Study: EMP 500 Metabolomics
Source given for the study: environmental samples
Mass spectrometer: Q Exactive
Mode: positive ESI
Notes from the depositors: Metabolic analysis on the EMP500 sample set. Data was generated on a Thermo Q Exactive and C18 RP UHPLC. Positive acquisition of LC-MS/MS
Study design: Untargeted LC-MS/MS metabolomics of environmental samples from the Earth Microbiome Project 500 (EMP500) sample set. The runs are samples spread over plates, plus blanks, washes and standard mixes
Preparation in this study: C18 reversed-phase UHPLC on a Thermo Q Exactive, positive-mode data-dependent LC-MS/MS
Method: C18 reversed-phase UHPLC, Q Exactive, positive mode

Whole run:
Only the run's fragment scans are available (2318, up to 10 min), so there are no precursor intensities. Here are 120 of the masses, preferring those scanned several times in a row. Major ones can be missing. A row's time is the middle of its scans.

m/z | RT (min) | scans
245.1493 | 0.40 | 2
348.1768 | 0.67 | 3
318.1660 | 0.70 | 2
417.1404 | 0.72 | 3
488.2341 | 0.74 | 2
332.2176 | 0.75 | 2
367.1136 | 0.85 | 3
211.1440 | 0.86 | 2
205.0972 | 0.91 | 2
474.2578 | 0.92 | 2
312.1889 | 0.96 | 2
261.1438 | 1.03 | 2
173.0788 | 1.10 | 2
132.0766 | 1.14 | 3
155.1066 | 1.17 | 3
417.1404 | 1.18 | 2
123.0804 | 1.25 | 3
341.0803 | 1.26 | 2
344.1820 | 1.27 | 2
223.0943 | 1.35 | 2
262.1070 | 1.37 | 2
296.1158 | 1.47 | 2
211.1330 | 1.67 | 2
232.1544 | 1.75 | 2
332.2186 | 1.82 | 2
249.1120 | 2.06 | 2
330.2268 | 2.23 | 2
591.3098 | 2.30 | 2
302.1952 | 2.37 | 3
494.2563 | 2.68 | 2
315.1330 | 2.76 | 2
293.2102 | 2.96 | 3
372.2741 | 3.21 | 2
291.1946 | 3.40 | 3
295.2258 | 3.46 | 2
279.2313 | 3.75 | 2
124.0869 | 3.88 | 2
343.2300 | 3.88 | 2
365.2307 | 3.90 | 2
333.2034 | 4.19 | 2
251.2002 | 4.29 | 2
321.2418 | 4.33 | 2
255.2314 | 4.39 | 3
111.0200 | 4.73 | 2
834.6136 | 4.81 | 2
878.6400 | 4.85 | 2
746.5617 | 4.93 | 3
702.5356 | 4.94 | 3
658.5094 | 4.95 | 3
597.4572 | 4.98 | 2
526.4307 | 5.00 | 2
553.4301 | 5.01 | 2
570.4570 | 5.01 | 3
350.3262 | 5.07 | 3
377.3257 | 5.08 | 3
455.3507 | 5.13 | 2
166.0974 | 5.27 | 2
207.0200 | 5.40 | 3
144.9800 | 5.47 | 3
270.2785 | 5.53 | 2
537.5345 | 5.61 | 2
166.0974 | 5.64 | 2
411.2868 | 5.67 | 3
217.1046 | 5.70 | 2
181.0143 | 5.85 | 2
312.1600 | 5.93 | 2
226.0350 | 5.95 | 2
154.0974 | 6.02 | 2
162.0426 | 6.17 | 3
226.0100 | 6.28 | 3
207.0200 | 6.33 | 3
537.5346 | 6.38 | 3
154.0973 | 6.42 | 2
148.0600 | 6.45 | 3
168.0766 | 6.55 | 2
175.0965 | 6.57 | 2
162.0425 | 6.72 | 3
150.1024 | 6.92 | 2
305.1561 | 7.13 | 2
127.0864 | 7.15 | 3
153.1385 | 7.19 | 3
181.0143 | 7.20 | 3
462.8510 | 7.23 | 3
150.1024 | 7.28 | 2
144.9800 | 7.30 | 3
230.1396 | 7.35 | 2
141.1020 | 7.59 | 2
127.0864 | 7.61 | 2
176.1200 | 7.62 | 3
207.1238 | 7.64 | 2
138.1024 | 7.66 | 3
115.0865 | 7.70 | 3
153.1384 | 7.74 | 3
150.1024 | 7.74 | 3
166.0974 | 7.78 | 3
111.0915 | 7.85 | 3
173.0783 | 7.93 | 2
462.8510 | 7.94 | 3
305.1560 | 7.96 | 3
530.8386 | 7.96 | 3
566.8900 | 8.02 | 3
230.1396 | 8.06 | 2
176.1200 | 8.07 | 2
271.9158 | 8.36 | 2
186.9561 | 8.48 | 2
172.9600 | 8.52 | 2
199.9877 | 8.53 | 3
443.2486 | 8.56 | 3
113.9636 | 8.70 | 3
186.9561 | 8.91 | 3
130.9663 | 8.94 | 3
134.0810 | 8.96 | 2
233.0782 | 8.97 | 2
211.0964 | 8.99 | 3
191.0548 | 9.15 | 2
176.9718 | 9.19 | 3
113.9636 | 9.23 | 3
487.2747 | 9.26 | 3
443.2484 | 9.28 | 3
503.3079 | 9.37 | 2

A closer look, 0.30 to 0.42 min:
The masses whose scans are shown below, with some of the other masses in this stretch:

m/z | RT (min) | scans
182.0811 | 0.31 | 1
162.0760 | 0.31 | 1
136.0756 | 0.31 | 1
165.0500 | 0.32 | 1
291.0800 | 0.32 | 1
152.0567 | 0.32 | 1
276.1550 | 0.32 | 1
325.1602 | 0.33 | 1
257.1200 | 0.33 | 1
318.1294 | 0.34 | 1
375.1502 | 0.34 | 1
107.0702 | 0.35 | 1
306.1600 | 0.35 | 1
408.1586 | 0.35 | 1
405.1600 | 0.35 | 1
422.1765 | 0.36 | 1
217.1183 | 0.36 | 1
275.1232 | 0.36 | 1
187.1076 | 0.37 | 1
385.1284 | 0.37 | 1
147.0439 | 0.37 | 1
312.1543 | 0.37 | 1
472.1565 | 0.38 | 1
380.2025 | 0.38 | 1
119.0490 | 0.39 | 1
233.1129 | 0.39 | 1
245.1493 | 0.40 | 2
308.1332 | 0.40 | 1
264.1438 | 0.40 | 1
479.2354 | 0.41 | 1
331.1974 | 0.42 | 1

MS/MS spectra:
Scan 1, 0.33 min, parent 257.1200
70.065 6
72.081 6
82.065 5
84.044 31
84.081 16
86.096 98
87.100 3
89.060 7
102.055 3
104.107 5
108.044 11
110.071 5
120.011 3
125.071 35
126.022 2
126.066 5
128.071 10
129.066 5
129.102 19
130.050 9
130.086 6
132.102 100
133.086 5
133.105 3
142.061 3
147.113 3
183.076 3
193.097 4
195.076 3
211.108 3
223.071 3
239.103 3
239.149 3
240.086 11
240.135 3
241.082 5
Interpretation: Low-mass fragments fit 130.050 C5H8NO3+, 89.060 C4H9O2+.

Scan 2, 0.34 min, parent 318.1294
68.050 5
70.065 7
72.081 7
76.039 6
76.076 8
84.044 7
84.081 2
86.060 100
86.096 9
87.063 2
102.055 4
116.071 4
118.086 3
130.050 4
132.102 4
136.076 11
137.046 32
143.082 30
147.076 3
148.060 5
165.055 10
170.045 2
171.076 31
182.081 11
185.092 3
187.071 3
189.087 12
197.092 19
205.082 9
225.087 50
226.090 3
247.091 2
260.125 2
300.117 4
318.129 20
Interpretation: C12H20N3O7+; most likely C12H19N3O7 as [M+H]+. No structure assigned. Confidence 1.00.
Annotated peaks:
m/z 318.129 precursor
m/z 300.117 C12H18N3O6+
m/z 225.087 C10H13N2O4+
m/z 205.082 C7H13N2O5+
m/z 197.092 C9H13N2O3+
m/z 189.087 C7H13N2O4+
m/z 182.081 C9H12NO3+
m/z 171.076 C7H11N2O3+
m/z 165.055 C9H9O3+
m/z 148.060 C5H10NO4+
m/z 143.082 C6H11N2O2+
m/z 136.076 C8H10NO+
m/z 130.050 C5H8NO3+
m/z 116.071 C5H10NO2+
m/z 86.096 C5H12N+
m/z 86.060 C4H8NO+
m/z 84.044 C4H6NO+
m/z 76.076 C3H10NO+
m/z 76.039 C2H6NO2+
m/z 72.081 C4H10N+
m/z 70.065 C4H8N+
m/z 68.050 C4H6N+
Chance of each structure for C12H19N3O7 [M+H]+:
O=C(O)CCC(NC(=O)C1CC(O)CN1)C(=O)NCC(=O)O (in silico), p=19%
NCC(=O)N1CC(O)CC1C(=O)NC(CCC(=O)O)C(=O)O, p=7%
something else, p=74%

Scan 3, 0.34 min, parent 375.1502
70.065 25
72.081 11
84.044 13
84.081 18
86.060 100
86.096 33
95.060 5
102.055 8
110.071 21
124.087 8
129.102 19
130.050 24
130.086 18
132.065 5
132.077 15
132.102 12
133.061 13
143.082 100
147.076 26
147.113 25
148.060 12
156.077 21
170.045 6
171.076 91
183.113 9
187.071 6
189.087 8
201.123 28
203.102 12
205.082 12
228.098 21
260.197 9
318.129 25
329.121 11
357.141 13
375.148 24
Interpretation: C14H23N4O8+; most likely C14H22N4O8 as [M+H]+. No structure assigned. Confidence 0.82.
Annotated peaks:
m/z 375.148 precursor
m/z 357.141 C14H21N4O7+
m/z 329.121 C13H19N3O7+•
m/z 318.129 C12H20N3O7+
m/z 228.098 C9H14N3O4+
m/z 205.082 C7H13N2O5+
m/z 203.102 C8H15N2O4+
m/z 201.123 C9H17N2O3+
m/z 189.087 C7H13N2O4+
m/z 187.071 C7H11N2O4+
m/z 183.113 C9H15N2O2+
m/z 171.076 C7H11N2O3+
m/z 170.045 C7H8NO4+
m/z 156.077 C6H10N3O2+
m/z 148.060 C5H10NO4+
m/z 147.113 C6H15N2O2+
m/z 147.076 C5H11N2O3+
m/z 143.082 C6H11N2O2+
m/z 133.061 C4H9N2O3+
m/z 132.102 C6H14NO2+
m/z 132.077 C4H10N3O2+
m/z 132.065 C5H10NO3+
m/z 130.086 C6H12NO2+
m/z 130.050 C5H8NO3+
m/z 129.102 C6H13N2O+
m/z 124.087 C6H10N3+
m/z 110.071 C5H8N3+
m/z 102.055 C4H8NO2+
m/z 95.060 C5H7N2+
m/z 86.096 C5H12N+
m/z 86.060 C4H8NO+
m/z 84.081 C5H10N+
m/z 84.044 C4H6NO+
m/z 72.081 C4H10N+
m/z 70.065 C4H8N+

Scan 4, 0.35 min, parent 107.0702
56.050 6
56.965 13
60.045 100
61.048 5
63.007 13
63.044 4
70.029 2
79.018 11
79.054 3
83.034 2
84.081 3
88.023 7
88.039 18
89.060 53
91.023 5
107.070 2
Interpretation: C4H11O3+; most likely C4H10O3 as [M+H]+. No structure assigned. Much of the strong signal is not assigned to this ion.

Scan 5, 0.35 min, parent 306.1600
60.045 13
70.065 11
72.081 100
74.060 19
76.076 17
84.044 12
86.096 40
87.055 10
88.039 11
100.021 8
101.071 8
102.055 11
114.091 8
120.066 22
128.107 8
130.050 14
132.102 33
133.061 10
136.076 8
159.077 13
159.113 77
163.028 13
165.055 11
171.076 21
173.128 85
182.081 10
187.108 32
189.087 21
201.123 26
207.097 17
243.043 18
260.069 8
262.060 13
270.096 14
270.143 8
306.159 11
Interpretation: Low-mass fragments fit 171.076 C7H11N2O3+, 159.077 C6H11N2O3+, 102.055 C4H8NO2+, 101.071 C4H9N2O+, 88.039 C3H6NO2+, 87.055 C3H7N2O+, 86.096 C5H12N+, 84.044 C4H6NO+, 76.076 C3H10NO+, 74.060 C3H8NO+, 72.081 C4H10N+, 70.065 C4H8N+, 60.045 C2H6NO+. Possible markers: 86.096 (leucine or isoleucine immonium).

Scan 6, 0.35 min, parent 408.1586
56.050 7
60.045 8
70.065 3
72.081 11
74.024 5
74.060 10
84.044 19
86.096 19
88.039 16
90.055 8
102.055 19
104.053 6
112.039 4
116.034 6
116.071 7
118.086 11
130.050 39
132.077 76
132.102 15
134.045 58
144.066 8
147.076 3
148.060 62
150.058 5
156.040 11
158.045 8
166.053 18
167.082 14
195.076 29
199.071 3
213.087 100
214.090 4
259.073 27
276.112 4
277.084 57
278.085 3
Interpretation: Low-mass fragments fit 144.066 C6H10NO3+, 130.050 C5H8NO3+, 118.086 C5H12NO2+, 116.071 C5H10NO2+, 116.034 C4H6NO3+, 102.055 C4H8NO2+, 90.055 C3H8NO2+, 88.039 C3H6NO2+, 86.096 C5H12N+, 84.044 C4H6NO+, 74.060 C3H8NO+, 72.081 C4H10N+, 60.045 C2H6NO+, 56.050 C3H6N+. Possible markers: 86.096 (leucine or isoleucine immonium), 84.044 (glutamate or glutamine fragment). Formula candidates: C19H26N3O5S+, score 0.43.

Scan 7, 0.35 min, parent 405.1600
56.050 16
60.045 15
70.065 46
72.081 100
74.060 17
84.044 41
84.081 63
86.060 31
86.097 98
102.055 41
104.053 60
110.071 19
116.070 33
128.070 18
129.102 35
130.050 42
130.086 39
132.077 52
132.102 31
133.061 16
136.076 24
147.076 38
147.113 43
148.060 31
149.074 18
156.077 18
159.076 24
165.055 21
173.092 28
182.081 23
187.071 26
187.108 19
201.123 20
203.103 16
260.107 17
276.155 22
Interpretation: Low-mass fragments fit 159.076 C6H11N2O3+, 147.113 C6H15N2O2+, 147.076 C5H11N2O3+, 136.076 C8H10NO+, 130.086 C6H12NO2+, 130.050 C5H8NO3+, 116.070 C5H10NO2+, 110.071 C5H8N3+, 102.055 C4H8NO2+, 86.097 C5H12N+, 86.060 C4H8NO+, 84.081 C5H10N+, 84.044 C4H6NO+, 74.060 C3H8NO+, 72.081 C4H10N+, 70.065 C4H8N+, 60.045 C2H6NO+, 56.050 C3H6N+. Possible markers: 136.076 (tyrosine immonium), 110.071 (histidine immonium), 86.097 (leucine or isoleucine immonium). Formula candidates: C15H25N4O9+, score 0.19.

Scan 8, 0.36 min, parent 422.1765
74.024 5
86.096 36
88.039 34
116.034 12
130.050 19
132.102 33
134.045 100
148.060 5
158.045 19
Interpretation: Low-mass fragments fit 130.050 C5H8NO3+, 116.034 C4H6NO3+, 88.039 C3H6NO2+, 86.096 C5H12N+. Possible markers: 86.096 (leucine or isoleucine immonium).

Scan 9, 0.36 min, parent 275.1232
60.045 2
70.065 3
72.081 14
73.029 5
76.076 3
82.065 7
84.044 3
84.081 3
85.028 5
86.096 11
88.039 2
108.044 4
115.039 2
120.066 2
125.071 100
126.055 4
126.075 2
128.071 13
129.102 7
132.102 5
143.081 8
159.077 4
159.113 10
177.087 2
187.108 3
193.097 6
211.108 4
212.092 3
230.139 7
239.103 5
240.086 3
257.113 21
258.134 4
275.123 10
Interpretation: C11H19N2O6+; most likely C11H18N2O6 as [M+H]+. No structure assigned. Confidence 0.89.
Annotated peaks:
m/z 275.123 precursor
m/z 257.113 C11H17N2O5+
m/z 239.103 C11H15N2O4+
m/z 211.108 C10H15N2O3+
m/z 193.097 C10H13N2O2+
m/z 159.113 C7H15N2O2+
m/z 159.077 C6H11N2O3+
m/z 143.081 C6H11N2O2+
m/z 132.102 C6H14NO2+
m/z 129.102 C6H13N2O+
m/z 128.071 C6H10NO2+
m/z 126.055 C6H8NO2+
m/z 125.071 C6H9N2O+
m/z 108.044 C6H6NO+
m/z 86.096 C5H12N+
m/z 85.028 C4H5O2+
m/z 82.065 C5H8N+
m/z 73.029 C3H5O2+
m/z 72.081 C4H10N+

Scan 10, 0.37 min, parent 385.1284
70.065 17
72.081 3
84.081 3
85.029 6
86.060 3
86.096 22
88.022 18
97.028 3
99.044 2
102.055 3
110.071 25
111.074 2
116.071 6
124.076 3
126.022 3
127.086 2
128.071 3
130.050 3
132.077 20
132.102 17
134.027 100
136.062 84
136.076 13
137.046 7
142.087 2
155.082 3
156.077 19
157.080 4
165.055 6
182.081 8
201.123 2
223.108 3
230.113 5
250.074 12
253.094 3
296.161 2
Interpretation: Likely S-adenosylhomocysteine, Nc1ncnc2c1ncn2C1OC(CSCCC(N)C(=O)O)C(O)C1O (C14H20N6O5S, [M+H]+). Confidence 0.78.
Annotated peaks:
m/z 250.074 C9H16NO5S+
m/z 230.113 C9H16N3O4+
m/z 182.081 C9H12NO3+
m/z 156.077 C6H10N3O2+
m/z 137.046 C5H5N4O+
m/z 136.076 C8H10NO+
m/z 136.062 C5H6N5+ protonated adenine
m/z 134.027 C4H8NO2S+
m/z 132.102 C6H14NO2+
m/z 132.077 C4H10N3O2+
m/z 116.071 C5H10NO2+
m/z 110.071 C5H8N3+
m/z 88.022 C3H6NS+
m/z 86.096 C5H12N+
m/z 85.029 C4H5O2+
m/z 70.065 C4H8N+
Chance of each structure for C14H20N6O5S [M+H]+:
S-adenosylhomocysteine, Nc1ncnc2c1ncn2C1OC(CSCCC(N)C(=O)O)C(O)C1O, p=78%
Nc1ccnc2c1nnn2C1OC(CSCCC(N)C(=O)O)C(O)C1O, p=6%
something else, p=16%

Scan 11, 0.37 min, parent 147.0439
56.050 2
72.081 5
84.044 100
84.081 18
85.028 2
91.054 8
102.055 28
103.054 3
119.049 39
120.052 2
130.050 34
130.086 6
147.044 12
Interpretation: Neutral losses: CO to 119.049. Low-mass fragments fit 91.054 C7H7+, 84.081 C5H10N+, 84.044 C4H6NO+. Possible markers: 84.081 (lysine or pipecolate immonium), 84.044 (glutamate or glutamine fragment).

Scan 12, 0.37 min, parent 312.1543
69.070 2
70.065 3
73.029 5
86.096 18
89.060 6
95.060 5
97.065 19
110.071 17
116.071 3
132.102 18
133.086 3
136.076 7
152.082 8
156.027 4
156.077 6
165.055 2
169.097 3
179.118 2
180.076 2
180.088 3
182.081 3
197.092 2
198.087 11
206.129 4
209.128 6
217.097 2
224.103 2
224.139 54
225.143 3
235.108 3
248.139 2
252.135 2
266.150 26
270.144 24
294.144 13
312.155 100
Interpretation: C14H22N3O5+; most likely C14H21N3O5 as [M+H]+. No structure assigned. Confidence 0.88.
Annotated peaks:
m/z 312.155 precursor
m/z 294.144 C14H20N3O4+
m/z 270.144 C12H20N3O4+
m/z 266.150 C13H20N3O3+
m/z 248.139 C13H18N3O2+
m/z 235.108 C12H15N2O3+
m/z 224.139 C11H18N3O2+
m/z 209.128 C11H17N2O2+
m/z 206.129 C11H16N3O+
m/z 198.087 C8H12N3O3+
m/z 182.081 C9H12NO3+
m/z 169.097 C8H13N2O2+
m/z 165.055 C9H9O3+
m/z 156.077 C6H10N3O2+
m/z 152.082 C7H10N3O+
m/z 136.076 C8H10NO+
m/z 133.086 C6H13O3+
m/z 132.102 C6H14NO2+
m/z 116.071 C5H10NO2+
m/z 110.071 C5H8N3+
m/z 97.065 C6H9O+
m/z 95.060 C5H7N2+
m/z 89.060 C4H9O2+
m/z 86.096 C5H12N+
m/z 73.029 C3H5O2+
m/z 70.065 C4H8N+
Chance of each structure for C14H21N3O5 [M+H]+:
O=C(O)CCCCCCC(=O)NC(Cc1cnc[nH]1)C(=O)O (in silico), p=9%
COC(=O)CCCCCC(=O)NC(Cc1cnc[nH]1)C(=O)O (in silico), p=3%
something else, p=88%

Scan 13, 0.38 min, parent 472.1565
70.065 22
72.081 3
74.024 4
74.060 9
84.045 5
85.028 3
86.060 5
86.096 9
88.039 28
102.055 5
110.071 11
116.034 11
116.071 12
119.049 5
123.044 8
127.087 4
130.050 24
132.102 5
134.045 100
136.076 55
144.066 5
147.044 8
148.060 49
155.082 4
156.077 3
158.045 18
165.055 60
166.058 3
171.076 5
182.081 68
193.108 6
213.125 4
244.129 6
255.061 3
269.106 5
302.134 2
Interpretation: Low-mass fragments fit 171.076 C7H11N2O3+, 144.066 C6H10NO3+, 130.050 C5H8NO3+, 116.071 C5H10NO2+, 116.034 C4H6NO3+, 102.055 C4H8NO2+, 88.039 C3H6NO2+, 86.096 C5H12N+, 74.060 C3H8NO+, 70.065 C4H8N+. Possible markers: 70.065 (proline immonium). Formula candidates: C22H27NNaO9+, score 0.15; C19H26N3O11+, score 0.11.

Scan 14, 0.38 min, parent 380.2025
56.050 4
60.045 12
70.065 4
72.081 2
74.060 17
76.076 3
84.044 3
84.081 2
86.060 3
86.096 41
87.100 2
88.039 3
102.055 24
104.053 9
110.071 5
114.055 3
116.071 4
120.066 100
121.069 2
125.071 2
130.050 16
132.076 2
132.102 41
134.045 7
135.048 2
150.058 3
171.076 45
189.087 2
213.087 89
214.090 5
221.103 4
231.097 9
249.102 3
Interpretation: Low-mass fragments fit 171.076 C7H11N2O3+, 130.050 C5H8NO3+, 120.066 C4H10NO3+, 110.071 C5H8N3+, 102.055 C4H8NO2+, 86.096 C5H12N+, 74.060 C3H8NO+, 60.045 C2H6NO+. Possible markers: 86.096 (leucine or isoleucine immonium). Formula candidates: C15H30N3O8+, score 0.13.

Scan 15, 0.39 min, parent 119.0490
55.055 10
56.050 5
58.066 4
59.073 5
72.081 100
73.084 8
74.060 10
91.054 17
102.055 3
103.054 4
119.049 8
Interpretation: Best ion formula, uncertain: C8H7O+. Much of the strong signal is not assigned to this ion.

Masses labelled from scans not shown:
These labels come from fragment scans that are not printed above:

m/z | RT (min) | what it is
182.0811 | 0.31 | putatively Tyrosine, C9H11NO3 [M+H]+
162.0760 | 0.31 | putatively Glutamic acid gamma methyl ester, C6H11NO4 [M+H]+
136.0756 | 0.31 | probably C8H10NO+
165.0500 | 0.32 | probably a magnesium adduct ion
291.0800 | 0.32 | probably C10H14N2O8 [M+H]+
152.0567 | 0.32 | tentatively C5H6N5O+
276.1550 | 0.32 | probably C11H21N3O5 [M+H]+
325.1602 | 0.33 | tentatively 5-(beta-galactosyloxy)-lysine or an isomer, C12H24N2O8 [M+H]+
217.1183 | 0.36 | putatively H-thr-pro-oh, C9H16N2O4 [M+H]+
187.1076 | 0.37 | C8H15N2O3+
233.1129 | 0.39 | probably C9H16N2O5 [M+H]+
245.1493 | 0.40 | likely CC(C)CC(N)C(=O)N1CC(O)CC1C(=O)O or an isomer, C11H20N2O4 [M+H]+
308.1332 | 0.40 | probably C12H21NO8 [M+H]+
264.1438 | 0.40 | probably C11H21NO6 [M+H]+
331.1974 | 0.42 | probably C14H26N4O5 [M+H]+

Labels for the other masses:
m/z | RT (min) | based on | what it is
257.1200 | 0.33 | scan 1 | unassigned
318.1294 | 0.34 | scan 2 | probably C12H19N3O7 [M+H]+
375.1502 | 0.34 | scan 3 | probably C14H22N4O8 [M+H]+
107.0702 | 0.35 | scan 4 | probably C4H10O3 [M+H]+ (the spectrum may be mixed)
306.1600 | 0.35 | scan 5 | unassigned
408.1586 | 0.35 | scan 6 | unassigned
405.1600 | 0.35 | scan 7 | unassigned
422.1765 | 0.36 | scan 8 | unassigned
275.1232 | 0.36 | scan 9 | probably C11H18N2O6 [M+H]+
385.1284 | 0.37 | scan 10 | likely S-adenosylhomocysteine, C14H20N6O5S [M+H]+
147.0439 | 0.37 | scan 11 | unassigned
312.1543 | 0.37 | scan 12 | probably C14H21N3O5 [M+H]+
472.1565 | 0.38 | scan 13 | unassigned
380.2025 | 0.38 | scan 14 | unassigned
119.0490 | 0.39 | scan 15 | tentatively C8H7O+ (the spectrum may be mixed)
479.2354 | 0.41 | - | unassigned